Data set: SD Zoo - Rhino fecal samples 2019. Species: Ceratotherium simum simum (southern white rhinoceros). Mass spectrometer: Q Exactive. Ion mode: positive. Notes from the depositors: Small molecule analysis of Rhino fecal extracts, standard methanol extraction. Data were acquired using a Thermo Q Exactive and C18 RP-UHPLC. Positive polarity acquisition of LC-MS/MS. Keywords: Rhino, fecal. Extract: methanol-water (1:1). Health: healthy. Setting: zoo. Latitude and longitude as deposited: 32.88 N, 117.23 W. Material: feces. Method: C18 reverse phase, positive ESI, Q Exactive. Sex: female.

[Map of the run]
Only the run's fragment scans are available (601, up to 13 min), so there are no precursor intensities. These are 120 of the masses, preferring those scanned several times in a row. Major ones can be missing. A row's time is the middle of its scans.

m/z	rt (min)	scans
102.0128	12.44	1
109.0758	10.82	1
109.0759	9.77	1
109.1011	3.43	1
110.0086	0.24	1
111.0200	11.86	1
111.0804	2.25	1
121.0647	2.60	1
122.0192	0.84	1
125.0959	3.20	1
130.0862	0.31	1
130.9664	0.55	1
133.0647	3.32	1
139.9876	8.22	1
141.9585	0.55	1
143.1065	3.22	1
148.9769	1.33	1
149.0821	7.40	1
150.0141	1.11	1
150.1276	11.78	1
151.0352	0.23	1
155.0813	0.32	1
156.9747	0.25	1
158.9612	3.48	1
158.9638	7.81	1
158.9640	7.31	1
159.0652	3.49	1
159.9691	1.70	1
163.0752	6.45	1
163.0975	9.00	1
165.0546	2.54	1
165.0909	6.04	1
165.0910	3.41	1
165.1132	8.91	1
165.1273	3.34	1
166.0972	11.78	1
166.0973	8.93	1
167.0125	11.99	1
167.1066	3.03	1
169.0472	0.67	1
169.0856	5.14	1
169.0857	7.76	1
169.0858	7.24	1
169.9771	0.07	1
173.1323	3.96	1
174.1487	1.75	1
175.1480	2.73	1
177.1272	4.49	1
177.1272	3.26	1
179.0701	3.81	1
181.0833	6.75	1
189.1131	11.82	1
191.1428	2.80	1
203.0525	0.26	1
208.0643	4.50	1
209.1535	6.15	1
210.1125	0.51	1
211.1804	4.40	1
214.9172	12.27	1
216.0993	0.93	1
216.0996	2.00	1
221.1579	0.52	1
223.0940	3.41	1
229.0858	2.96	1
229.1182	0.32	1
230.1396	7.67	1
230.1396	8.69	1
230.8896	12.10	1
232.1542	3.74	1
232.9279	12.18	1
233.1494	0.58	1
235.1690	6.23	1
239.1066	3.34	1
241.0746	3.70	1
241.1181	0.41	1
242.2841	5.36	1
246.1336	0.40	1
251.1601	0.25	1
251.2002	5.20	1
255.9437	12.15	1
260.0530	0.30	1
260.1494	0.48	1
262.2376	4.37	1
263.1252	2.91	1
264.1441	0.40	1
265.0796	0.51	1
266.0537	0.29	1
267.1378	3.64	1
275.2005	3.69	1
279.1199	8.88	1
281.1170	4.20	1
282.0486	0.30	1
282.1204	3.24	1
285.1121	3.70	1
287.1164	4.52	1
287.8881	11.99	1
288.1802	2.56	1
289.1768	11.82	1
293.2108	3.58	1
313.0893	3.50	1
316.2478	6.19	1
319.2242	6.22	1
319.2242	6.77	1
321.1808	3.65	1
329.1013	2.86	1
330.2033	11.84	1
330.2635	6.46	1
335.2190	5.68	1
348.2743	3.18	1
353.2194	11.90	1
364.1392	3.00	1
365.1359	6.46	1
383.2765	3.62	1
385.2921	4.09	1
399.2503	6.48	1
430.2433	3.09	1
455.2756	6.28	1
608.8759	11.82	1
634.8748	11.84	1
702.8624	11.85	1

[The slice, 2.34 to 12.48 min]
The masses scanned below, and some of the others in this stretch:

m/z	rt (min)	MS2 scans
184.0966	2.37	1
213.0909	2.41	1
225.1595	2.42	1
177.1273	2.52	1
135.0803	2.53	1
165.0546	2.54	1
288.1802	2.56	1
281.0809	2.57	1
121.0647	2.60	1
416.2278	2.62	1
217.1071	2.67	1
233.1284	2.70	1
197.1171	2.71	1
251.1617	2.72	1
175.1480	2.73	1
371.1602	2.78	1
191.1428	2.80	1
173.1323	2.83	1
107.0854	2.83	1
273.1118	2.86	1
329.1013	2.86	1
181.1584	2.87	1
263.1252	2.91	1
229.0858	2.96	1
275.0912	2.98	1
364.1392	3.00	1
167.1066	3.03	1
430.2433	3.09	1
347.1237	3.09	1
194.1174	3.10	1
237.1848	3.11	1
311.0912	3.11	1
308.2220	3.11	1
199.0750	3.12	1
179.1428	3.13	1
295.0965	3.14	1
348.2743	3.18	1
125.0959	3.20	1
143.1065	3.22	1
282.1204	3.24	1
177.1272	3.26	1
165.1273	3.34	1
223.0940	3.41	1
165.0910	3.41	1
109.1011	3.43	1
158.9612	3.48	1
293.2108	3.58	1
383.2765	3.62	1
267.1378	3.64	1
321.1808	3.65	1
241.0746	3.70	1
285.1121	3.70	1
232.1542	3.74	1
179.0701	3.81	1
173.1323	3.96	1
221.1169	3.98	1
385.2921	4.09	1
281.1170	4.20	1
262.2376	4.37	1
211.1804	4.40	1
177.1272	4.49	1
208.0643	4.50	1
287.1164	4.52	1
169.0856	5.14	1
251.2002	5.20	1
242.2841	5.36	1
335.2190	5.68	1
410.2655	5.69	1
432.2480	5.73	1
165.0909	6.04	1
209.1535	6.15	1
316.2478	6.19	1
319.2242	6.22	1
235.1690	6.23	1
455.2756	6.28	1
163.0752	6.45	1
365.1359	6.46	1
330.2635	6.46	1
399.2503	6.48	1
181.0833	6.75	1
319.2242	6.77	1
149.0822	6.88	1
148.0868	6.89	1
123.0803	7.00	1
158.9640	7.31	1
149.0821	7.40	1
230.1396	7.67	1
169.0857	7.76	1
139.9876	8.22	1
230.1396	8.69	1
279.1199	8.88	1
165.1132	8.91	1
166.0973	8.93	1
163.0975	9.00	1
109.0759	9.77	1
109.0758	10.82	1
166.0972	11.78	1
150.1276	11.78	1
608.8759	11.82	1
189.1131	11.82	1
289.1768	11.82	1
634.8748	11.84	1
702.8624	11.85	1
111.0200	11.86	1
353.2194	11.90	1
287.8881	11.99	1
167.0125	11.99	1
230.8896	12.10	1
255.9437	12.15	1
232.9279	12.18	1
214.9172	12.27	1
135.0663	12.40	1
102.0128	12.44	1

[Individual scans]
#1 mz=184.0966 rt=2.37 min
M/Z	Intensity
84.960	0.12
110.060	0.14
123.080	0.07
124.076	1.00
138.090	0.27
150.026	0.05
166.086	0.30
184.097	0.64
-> Ion C9H14NO3+, likely [M+H]+ of C9H13NO3; structure open.
Chance of each structure for C9H13NO3 [M+H]+: CC1(C)OC(=O)C2C(=O)NCCC21: 7% | O=C(O)CC12CCCN1C(=O)CC2 (in silico): 4% | not listed: 89%
Peaks: m/z 184.097 precursor | m/z 166.086 C9H12NO2+ | m/z 138.090 C8H12NO+ | m/z 124.076 C7H10NO+ | m/z 123.080 C8H11O+ | m/z 110.060 C6H8NO+

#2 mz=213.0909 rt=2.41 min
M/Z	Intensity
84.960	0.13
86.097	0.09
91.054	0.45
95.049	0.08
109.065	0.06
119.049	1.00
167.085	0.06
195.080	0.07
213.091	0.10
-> Composition C14H13O2+; not identified further. Class: Stilbenes.
Peaks: m/z 213.091 precursor | m/z 195.080 C14H11O+ | m/z 167.085 C13H11+ | m/z 119.049 C8H7O+ | m/z 109.065 C7H9O+ | m/z 95.049 C6H7O+ | m/z 91.054 C7H7+

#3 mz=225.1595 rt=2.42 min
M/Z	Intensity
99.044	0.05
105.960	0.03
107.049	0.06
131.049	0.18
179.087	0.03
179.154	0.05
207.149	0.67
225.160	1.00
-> Ion C12H21N2O2+, likely [M+H]+ of C12H20N2O2; structure open.
Chance of each structure for C12H20N2O2 [M+H]+: 8-(1-methylimidazol-2-yl)octanoic acid, Cn1ccnc1CCCCCCCC(=O)O: 15% | not listed: 85%
Peaks: m/z 225.160 precursor | m/z 207.149 C12H19N2O+ | m/z 179.154 C11H19N2+ | m/z 107.049 C7H7O+ | m/z 99.044 C5H7O2+

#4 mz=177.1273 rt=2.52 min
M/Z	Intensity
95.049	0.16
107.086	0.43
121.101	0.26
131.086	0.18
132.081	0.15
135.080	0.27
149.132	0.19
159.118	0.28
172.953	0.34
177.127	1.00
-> Composition C12H17O+; not identified further.
Peaks: m/z 177.127 precursor | m/z 159.118 C12H15+ | m/z 149.132 C11H17+ | m/z 135.080 C9H11O+ | m/z 131.086 C10H11+ | m/z 121.101 C9H13+ | m/z 107.086 C8H11+ | m/z 95.049 C6H7O+

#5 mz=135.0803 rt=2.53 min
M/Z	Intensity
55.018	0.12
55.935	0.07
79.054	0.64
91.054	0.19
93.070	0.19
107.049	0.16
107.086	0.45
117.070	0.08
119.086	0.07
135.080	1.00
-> Composition C9H11O+; not identified further.
Peaks: m/z 135.080 precursor | m/z 117.070 C9H9+ | m/z 107.086 C8H11+ | m/z 107.049 C7H7O+ | m/z 93.070 C7H9+ | m/z 91.054 C7H7+ | m/z 79.054 C6H7+ | m/z 55.018 C3H3O+

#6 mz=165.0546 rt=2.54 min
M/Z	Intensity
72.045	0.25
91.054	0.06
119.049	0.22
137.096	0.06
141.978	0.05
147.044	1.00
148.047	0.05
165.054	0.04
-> Composition C9H9O3+; not identified further. Class: Cinnamic acids and derivatives.
Peaks: m/z 165.054 precursor | m/z 147.044 C9H7O2+ | m/z 119.049 C8H7O+ | m/z 91.054 C7H7+

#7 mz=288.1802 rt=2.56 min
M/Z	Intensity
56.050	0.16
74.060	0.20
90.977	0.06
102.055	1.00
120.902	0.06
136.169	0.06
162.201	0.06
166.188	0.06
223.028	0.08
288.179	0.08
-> Ion C14H26NO5+, likely [M+H]+ of C14H25NO5; structure open. Class: Carboxylic acids and derivatives.
Peaks: m/z 288.179 precursor | m/z 102.055 C4H8NO2+ | m/z 74.060 C3H8NO+ | m/z 56.050 C3H6N+

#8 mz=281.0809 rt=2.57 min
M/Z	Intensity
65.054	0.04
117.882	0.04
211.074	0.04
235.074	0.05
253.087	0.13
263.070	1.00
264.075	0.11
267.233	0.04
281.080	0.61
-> Ion C17H13O4+, likely [M+H]+ of C17H12O4; structure open.
Peaks: m/z 281.080 precursor | m/z 263.070 C17H11O3+ | m/z 253.087 C16H13O3+ | m/z 211.074 C14H11O2+

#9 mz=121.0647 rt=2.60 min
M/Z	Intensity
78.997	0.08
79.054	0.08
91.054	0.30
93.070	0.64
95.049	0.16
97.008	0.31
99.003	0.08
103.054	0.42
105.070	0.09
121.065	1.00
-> Composition C8H9O+; not identified further.
Peaks: m/z 121.065 precursor | m/z 103.054 C8H7+ | m/z 95.049 C6H7O+ | m/z 93.070 C7H9+ | m/z 91.054 C7H7+ | m/z 79.054 C6H7+

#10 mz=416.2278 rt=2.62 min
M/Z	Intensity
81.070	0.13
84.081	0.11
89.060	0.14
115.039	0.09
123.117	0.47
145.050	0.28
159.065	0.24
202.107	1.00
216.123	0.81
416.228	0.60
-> Ion C20H34NO8+, likely [M+H]+ of C20H33NO8; structure open.
Peaks: m/z 416.228 precursor | m/z 216.123 C10H18NO4+ | m/z 202.107 C9H16NO4+ | m/z 159.065 C7H11O4+ | m/z 145.050 C6H9O4+ | m/z 123.117 C9H15+ | m/z 115.039 C5H7O3+ | m/z 89.060 C4H9O2+ | m/z 84.081 C5H10N+ | m/z 81.070 C6H9+

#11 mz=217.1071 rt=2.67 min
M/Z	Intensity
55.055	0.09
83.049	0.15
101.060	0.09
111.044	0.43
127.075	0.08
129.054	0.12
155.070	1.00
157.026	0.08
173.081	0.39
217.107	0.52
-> Composition C10H17O5+; not identified further.
Peaks: m/z 217.107 precursor | m/z 173.081 C8H13O4+ | m/z 155.070 C8H11O3+ | m/z 129.054 C6H9O3+ | m/z 127.075 C7H11O2+ | m/z 111.044 C6H7O2+ | m/z 101.060 C5H9O2+ | m/z 83.049 C5H7O+ | m/z 55.055 C4H7+

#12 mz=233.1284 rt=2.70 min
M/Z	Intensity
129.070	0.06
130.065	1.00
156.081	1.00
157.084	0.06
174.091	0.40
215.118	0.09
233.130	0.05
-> Tentatively N-acetyl-l-tryptophanol, CC(=O)NC(CO)Cc1c[nH]c2ccccc12 (C13H16N2O2, [M+H]+). Class: Indoles and derivatives.
Chance of each structure for C13H16N2O2 [M+H]+: N-acetyl-l-tryptophanol, CC(=O)NC(CO)Cc1c[nH]c2ccccc12: 62% | not listed: 38%
Peaks: m/z 233.130 precursor | m/z 215.118 C13H15N2O+ | m/z 174.091 C11H12NO+ | m/z 156.081 C11H10N+ | m/z 130.065 C9H8N+ | m/z 129.070 C10H9+

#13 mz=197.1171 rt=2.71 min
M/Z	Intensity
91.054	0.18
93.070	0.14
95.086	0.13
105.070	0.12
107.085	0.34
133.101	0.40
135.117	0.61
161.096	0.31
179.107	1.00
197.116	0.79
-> Neutral formula C11H16O3 ([M+H]+); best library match Loliolide, SMILES OC1CC(C)(C)C2=CC(=O)OC2(C)C1. Isomers are not excluded.
Peaks: m/z 197.116 precursor | m/z 179.107 C11H15O2+ | m/z 161.096 C11H13O+ | m/z 135.117 C10H15+ | m/z 133.101 C10H13+ | m/z 107.085 C8H11+ | m/z 105.070 C8H9+ | m/z 95.086 C7H11+ | m/z 93.070 C7H9+ | m/z 91.054 C7H7+

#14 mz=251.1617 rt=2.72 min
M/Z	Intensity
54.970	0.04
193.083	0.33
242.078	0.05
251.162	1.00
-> Composition C13H24NaO3+; not identified further.
Chance of each structure for C13H24O3 [M+Na]+: menthyl lactate, CC1CCC(C(C)C)C(OC(=O)C(C)O)C1: 33% | not listed: 67%
Peaks: m/z 251.162 precursor | m/z 193.083 C9H14NaO3+

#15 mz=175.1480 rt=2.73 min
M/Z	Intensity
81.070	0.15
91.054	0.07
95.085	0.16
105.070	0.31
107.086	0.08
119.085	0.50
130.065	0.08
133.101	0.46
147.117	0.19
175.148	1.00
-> Composition C13H19+; not identified further.
Chance of each structure for C13H20O [M+H-H2O]+: 2,5,5-trimethyl-1,3,6,7-tetrahydronaphthalen-2-ol, CC1(O)CC=C2C(=CCCC2(C)C)C1: 12% | CC1=CC2=CC(O)CC(C)(C)C2CC1 (in silico): 3% | not listed: 85%
Peaks: m/z 175.148 precursor | m/z 147.117 C11H15+ | m/z 133.101 C10H13+ | m/z 119.085 C9H11+ | m/z 107.086 C8H11+ | m/z 105.070 C8H9+ | m/z 95.085 C7H11+ | m/z 91.054 C7H7+ | m/z 81.070 C6H9+

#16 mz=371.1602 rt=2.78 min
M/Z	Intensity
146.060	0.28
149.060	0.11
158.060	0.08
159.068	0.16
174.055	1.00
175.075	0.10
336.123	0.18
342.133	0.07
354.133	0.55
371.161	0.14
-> Composition C20H23N2O5+; not identified further.
Peaks: m/z 371.161 precursor | m/z 354.133 C20H20NO5+ | m/z 342.133 C19H20NO5+ | m/z 336.123 C20H18NO4+ | m/z 175.075 C11H11O2+ | m/z 174.055 C10H8NO2+ | m/z 159.068 C10H9NO+• | m/z 158.060 C10H8NO+ | m/z 149.060 C9H9O2+ | m/z 146.060 C9H8NO+

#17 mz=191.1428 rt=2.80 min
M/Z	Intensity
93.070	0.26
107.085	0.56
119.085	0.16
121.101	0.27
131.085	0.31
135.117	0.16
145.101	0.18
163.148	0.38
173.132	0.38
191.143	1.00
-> Composition C13H19O+; not identified further.
Peaks: m/z 191.143 precursor | m/z 173.132 C13H17+ | m/z 163.148 C12H19+ | m/z 145.101 C11H13+ | m/z 135.117 C10H15+ | m/z 131.085 C10H11+ | m/z 121.101 C9H13+ | m/z 119.085 C9H11+ | m/z 107.085 C8H11+ | m/z 93.070 C7H9+

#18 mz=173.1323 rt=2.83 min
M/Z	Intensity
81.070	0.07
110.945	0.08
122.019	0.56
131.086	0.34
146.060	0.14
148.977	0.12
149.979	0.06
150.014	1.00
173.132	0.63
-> Composition C13H17+; not identified further. A better scan would help confirm this. Some main peaks are unassigned, so the spectrum may be mixed.

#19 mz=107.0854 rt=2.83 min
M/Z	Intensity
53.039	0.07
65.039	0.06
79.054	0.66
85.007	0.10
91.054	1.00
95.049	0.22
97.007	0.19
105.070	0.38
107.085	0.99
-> Composition C8H11+; not identified further.
Peaks: m/z 107.085 precursor | m/z 91.054 C7H7+ | m/z 79.054 C6H7+ | m/z 65.039 C5H5+ | m/z 53.039 C4H5+

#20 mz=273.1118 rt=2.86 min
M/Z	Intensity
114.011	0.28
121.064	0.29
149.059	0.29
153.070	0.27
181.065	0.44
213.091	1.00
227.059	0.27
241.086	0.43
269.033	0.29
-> Ion C16H17O4+, likely [M+H]+ of C16H16O4; structure open.
Chance of each structure for C16H16O4 [M+H]+: 3,3'-dimethoxystilbene-4,4'-diol, COc1cc(C=Cc2ccc(O)c(OC)c2)ccc1O: 39% | COc1ccc(C=Cc2ccc(OC)c(O)c2)cc1O: 22% | not listed: 39%
Peaks: m/z 241.086 C15H13O3+ | m/z 213.091 C14H13O2+ | m/z 181.065 C13H9O+ | m/z 153.070 C12H9+ | m/z 149.059 C9H9O2+ | m/z 121.064 C8H9O+

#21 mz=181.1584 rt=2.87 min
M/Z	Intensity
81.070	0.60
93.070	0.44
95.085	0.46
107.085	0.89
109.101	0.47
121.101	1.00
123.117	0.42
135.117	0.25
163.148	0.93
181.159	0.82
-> Composition C12H21O+; not identified further.
Peaks: m/z 181.159 precursor | m/z 163.148 C12H19+ | m/z 135.117 C10H15+ | m/z 123.117 C9H15+ | m/z 121.101 C9H13+ | m/z 109.101 C8H13+ | m/z 107.085 C8H11+ | m/z 95.085 C7H11+ | m/z 93.070 C7H9+ | m/z 81.070 C6H9+

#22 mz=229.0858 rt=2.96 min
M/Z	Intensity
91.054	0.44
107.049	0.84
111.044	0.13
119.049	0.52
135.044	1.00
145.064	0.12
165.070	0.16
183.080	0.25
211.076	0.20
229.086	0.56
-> Composition C14H13O3+; not identified further. Class: Stilbenes.
Peaks: m/z 229.086 precursor | m/z 211.076 C14H11O2+ | m/z 183.080 C13H11O+ | m/z 165.070 C13H9+ | m/z 145.064 C10H9O+ | m/z 135.044 C8H7O2+ | m/z 119.049 C8H7O+ | m/z 111.044 C6H7O2+ | m/z 107.049 C7H7O+ | m/z 91.054 C7H7+

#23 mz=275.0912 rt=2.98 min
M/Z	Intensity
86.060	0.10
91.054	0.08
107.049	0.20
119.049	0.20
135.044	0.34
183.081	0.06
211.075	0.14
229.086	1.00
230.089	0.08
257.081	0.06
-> Ion C15H15O5+, likely [M+H]+ of C15H14O5; structure open.
Peaks: m/z 257.081 C15H13O4+ | m/z 229.086 C14H13O3+ | m/z 211.075 C14H11O2+ | m/z 183.081 C13H11O+ | m/z 135.044 C8H7O2+ | m/z 119.049 C8H7O+ | m/z 107.049 C7H7O+ | m/z 91.054 C7H7+

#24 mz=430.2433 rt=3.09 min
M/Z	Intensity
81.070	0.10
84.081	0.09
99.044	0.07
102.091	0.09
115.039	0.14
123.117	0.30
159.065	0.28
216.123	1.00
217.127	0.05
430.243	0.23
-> Composition C21H36NO8+; not identified further. Class: Carboxylic acids and derivatives.
Peaks: m/z 430.243 precursor | m/z 216.123 C10H18NO4+ | m/z 159.065 C7H11O4+ | m/z 123.117 C9H15+ | m/z 115.039 C5H7O3+ | m/z 102.091 C5H12NO+ | m/z 99.044 C5H7O2+ | m/z 84.081 C5H10N+ | m/z 81.070 C6H9+

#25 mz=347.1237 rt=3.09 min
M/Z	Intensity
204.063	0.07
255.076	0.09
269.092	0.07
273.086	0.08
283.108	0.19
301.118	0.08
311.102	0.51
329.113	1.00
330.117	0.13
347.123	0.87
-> Ion C17H19N2O6+, likely [M+H]+ of C17H18N2O6; structure open.
Chance of each structure for C17H18N2O6 [M+H]+: O=Cc1cc(CCC(=O)O)c(Cc2[nH]c(C=O)cc2CCC(=O)O)[nH]1: 21% | not listed: 79%
Peaks: m/z 347.123 precursor | m/z 329.113 C17H17N2O5+ | m/z 311.102 C17H15N2O4+ | m/z 301.118 C16H17N2O4+ | m/z 283.108 C16H15N2O3+ | m/z 273.086 C14H13N2O4+ | m/z 269.092 C15H13N2O3+ | m/z 255.076 C14H11N2O3+

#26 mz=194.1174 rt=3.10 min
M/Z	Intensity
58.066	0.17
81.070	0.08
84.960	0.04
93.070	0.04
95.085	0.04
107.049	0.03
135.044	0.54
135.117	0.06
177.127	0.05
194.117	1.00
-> Composition C11H16NO2+; not identified further.
Peaks: m/z 194.117 precursor | m/z 135.117 C10H15+ | m/z 135.044 C8H7O2+ | m/z 107.049 C7H7O+ | m/z 95.085 C7H11+ | m/z 93.070 C7H9+ | m/z 81.070 C6H9+ | m/z 58.066 C3H8N+

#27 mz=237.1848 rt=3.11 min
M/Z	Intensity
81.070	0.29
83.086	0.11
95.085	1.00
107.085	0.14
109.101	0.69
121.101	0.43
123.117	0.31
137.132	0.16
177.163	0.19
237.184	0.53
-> Ion C15H25O2+, likely [M+H]+ of C15H24O2; structure open.
Peaks: m/z 237.184 precursor | m/z 177.163 C13H21+ | m/z 137.132 C10H17+ | m/z 123.117 C9H15+ | m/z 121.101 C9H13+ | m/z 109.101 C8H13+ | m/z 107.085 C8H11+ | m/z 95.085 C7H11+ | m/z 83.086 C6H11+ | m/z 81.070 C6H9+

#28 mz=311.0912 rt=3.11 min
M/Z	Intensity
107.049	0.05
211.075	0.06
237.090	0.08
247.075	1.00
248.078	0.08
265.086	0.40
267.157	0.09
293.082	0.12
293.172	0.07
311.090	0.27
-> Ion C18H15O5+, likely [M+H]+ of C18H14O5; structure open.
Peaks: m/z 311.090 precursor | m/z 293.082 C18H13O4+ | m/z 265.086 C17H13O3+ | m/z 247.075 C17H11O2+ | m/z 237.090 C16H13O2+ | m/z 211.075 C14H11O2+ | m/z 107.049 C7H7O+

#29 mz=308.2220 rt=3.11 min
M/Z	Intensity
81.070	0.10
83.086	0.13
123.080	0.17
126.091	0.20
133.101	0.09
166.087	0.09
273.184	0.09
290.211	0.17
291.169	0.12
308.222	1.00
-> Composition C18H30NO3+; not identified further.
Chance of each structure for C18H29NO3 [M+H]+: CC(C)C(CCNC(=O)C1CCOC(C)(C)C1)c1ccco1: 22% | not listed: 78%
Peaks: m/z 308.222 precursor | m/z 290.211 C18H28NO2+ | m/z 166.087 C9H12NO2+ | m/z 133.101 C10H13+ | m/z 126.091 C7H12NO+ | m/z 123.080 C8H11O+ | m/z 83.086 C6H11+ | m/z 81.070 C6H9+

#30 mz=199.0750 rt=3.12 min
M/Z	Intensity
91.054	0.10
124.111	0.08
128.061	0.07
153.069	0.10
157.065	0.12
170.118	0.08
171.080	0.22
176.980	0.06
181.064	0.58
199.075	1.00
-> Composition C13H11O2+; not identified further.
Peaks: m/z 199.075 precursor | m/z 181.064 C13H9O+ | m/z 171.080 C12H11O+ | m/z 157.065 C11H9O+ | m/z 153.069 C12H9+ | m/z 128.061 C10H8+• | m/z 91.054 C7H7+

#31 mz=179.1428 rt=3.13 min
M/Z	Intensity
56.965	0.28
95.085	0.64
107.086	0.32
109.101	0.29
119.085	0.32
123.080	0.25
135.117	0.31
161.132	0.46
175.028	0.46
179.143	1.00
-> Composition C12H19O+; not identified further.
Peaks: m/z 179.143 precursor | m/z 161.132 C12H17+ | m/z 135.117 C10H15+ | m/z 123.080 C8H11O+ | m/z 119.085 C9H11+ | m/z 109.101 C8H13+ | m/z 107.086 C8H11+ | m/z 95.085 C7H11+

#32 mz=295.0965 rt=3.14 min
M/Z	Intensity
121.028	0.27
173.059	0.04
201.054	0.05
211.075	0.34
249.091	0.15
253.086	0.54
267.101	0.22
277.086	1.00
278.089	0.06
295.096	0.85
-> Composition C18H15O4+; not identified further.
Peaks: m/z 295.096 precursor | m/z 277.086 C18H13O3+ | m/z 267.101 C17H15O3+ | m/z 253.086 C16H13O3+ | m/z 249.091 C17H13O2+ | m/z 211.075 C14H11O2+ | m/z 201.054 C12H9O3+ | m/z 173.059 C11H9O2+ | m/z 121.028 C7H5O2+

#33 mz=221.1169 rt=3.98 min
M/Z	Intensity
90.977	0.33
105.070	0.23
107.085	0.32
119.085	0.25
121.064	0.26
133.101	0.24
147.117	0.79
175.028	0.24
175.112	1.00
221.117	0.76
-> Ion C13H17O3+, likely [M+H]+ of C13H16O3; structure open.
Peaks: m/z 221.117 precursor | m/z 175.112 C12H15O+ | m/z 147.117 C11H15+ | m/z 133.101 C10H13+ | m/z 121.064 C8H9O+ | m/z 119.085 C9H11+ | m/z 107.085 C8H11+ | m/z 105.070 C8H9+

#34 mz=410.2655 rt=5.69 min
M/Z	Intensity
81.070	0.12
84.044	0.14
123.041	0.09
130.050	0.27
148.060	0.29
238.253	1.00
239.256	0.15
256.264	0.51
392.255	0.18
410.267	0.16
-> Likely the lipid LPE O-14:1 (C19H40NO6P, [M+H]+).
Peaks: m/z 410.267 precursor | m/z 392.255 C19H39NO5P+ | m/z 256.264 C16H34NO+ | m/z 238.253 C16H32N+ | m/z 130.050 C5H8NO3+ | m/z 84.044 C4H6NO+ | m/z 81.070 C6H9+

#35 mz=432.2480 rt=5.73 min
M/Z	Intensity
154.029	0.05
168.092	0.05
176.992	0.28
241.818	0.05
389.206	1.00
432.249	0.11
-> Elutes with scan 34, and the two masses fit one molecule, C19H40NO6P, as [M+H]+ there and [M+Na]+ here. That would make the ion C19H40NNaO6P+.
Peaks: m/z 432.249 precursor | m/z 389.206 C17H35NaO6P+ | m/z 176.992 C3H7NaO5P+

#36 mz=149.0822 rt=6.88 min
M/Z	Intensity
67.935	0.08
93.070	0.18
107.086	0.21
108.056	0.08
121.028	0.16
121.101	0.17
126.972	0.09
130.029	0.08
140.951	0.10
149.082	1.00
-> Best ion formula, uncertain: C7H9N4+.

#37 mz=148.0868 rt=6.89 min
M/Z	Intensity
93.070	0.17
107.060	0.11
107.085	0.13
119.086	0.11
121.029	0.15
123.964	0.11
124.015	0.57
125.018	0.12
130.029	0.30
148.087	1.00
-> Best ion formula, uncertain: C8H10N3+. May be an in-source fragment.

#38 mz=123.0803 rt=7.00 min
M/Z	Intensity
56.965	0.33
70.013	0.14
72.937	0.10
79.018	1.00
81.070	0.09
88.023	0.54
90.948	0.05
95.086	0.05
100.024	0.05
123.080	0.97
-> Ion C8H11O+, likely [M+H]+ of C8H10O; structure open.

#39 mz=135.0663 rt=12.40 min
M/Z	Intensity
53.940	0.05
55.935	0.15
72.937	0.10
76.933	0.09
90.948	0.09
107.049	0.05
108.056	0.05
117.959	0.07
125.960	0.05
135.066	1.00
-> Reads as inorganic or metal-containing ion.

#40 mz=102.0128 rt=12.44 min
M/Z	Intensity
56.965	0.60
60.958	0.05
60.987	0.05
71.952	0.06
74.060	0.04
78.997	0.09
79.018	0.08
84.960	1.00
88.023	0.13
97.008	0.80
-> Reads as inorganic or metal-containing ion.

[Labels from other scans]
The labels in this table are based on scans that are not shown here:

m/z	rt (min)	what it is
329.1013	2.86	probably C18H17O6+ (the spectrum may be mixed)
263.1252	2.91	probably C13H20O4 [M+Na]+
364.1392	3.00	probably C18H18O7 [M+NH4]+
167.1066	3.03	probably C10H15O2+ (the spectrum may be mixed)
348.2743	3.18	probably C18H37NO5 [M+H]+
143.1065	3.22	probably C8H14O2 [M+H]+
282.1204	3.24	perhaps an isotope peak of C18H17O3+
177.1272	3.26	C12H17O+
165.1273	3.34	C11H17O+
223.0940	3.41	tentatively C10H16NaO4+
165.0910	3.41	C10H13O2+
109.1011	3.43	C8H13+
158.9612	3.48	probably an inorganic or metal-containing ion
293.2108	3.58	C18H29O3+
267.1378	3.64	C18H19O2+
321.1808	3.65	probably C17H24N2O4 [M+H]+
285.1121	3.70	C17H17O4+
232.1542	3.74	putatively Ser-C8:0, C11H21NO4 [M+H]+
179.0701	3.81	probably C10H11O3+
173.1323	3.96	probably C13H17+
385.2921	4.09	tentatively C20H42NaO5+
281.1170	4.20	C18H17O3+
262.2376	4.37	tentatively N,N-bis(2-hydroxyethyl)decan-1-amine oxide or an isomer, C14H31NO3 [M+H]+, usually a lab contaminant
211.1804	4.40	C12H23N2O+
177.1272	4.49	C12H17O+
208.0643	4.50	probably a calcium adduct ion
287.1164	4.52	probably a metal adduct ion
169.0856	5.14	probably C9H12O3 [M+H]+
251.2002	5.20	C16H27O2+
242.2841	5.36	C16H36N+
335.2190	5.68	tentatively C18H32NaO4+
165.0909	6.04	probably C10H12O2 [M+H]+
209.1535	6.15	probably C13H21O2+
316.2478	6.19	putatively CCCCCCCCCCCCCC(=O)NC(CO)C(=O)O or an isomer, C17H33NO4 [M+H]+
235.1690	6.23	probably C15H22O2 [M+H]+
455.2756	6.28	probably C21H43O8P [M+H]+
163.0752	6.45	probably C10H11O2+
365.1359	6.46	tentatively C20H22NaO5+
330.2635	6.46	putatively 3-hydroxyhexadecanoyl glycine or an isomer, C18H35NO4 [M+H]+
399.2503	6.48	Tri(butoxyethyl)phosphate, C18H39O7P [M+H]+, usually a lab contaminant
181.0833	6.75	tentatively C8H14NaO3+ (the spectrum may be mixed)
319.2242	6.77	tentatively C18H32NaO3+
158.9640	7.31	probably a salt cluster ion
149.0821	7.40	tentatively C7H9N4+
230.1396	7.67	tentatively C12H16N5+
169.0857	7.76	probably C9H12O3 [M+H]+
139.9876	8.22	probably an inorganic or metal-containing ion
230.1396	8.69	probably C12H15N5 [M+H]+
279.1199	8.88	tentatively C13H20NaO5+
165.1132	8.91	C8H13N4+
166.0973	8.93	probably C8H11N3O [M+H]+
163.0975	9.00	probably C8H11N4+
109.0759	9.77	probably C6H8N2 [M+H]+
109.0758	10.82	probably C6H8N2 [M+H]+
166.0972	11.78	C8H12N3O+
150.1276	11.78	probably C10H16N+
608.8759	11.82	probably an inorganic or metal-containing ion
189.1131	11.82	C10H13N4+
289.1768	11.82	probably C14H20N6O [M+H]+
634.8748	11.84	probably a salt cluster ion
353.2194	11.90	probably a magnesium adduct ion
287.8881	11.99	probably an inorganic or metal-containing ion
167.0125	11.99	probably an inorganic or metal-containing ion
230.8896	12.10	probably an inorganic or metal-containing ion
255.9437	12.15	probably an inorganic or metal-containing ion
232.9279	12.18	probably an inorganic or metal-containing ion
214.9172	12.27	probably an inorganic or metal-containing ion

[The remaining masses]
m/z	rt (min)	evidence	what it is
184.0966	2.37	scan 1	probably C9H13NO3 [M+H]+
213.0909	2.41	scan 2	C14H13O2+
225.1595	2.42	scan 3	probably C12H20N2O2 [M+H]+
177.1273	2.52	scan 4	C12H17O+
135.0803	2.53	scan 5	C9H11O+
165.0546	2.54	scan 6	C9H9O3+
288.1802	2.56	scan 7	probably C14H25NO5 [M+H]+
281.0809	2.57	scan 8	probably C17H12O4 [M+H]+
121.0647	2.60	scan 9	C8H9O+
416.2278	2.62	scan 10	probably C20H33NO8 [M+H]+
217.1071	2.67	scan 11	C10H17O5+
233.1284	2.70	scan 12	tentatively N-acetyl-l-tryptophanol, C13H16N2O2 [M+H]+
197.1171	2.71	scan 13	putatively Loliolide, C11H16O3 [M+H]+
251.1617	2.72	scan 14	C13H24NaO3+
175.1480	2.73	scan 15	C13H19+
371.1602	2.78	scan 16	C20H23N2O5+
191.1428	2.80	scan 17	C13H19O+
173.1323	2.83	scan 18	probably C13H17+ (the spectrum may be mixed)
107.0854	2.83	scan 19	C8H11+
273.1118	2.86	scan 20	probably C16H16O4 [M+H]+
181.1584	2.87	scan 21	C12H21O+
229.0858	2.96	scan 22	C14H13O3+
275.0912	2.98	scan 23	probably C15H14O5 [M+H]+
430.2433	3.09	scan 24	C21H36NO8+
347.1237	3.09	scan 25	probably C17H18N2O6 [M+H]+
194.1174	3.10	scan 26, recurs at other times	C11H16NO2+ (perhaps background, or a peak's tail)
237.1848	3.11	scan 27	probably C15H24O2 [M+H]+
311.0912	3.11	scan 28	probably C18H14O5 [M+H]+
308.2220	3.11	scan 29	C18H30NO3+
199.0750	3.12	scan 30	C13H11O2+
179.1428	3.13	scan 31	C12H19O+
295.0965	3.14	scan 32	C18H15O4+
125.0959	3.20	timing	probably [M+H-H2O]+ of the molecule that gives 143.1065 (C8H14O2)
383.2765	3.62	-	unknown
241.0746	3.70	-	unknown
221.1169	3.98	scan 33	probably C13H16O3 [M+H]+
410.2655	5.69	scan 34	likely LPE O-14:1, C19H40NO6P [M+H]+
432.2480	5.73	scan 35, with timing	probably [M+Na]+ of the molecule that gives 410.2655 (likely LPE O-14:1)
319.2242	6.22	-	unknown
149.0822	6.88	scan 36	tentatively C7H9N4+
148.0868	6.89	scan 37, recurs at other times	tentatively C8H10N3+ (perhaps background, or a peak's tail)
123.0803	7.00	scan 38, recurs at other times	probably C8H10O [M+H]+ (perhaps background, or a peak's tail)
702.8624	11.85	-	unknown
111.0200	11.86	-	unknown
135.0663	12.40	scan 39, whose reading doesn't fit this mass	unknown
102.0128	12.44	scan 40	probably an inorganic or metal-containing ion

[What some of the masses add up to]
- At 3.22 min, 2 masses probably come from one molecule, C8H14O2: 143.1065 [M+H]+ and 125.0959 [M+H-H2O]+.
- At 5.69 min, 2 masses probably come from one molecule, likely LPE O-14:1 (C19H40NO6P): 410.2655 [M+H]+ and 432.2480 [M+Na]+.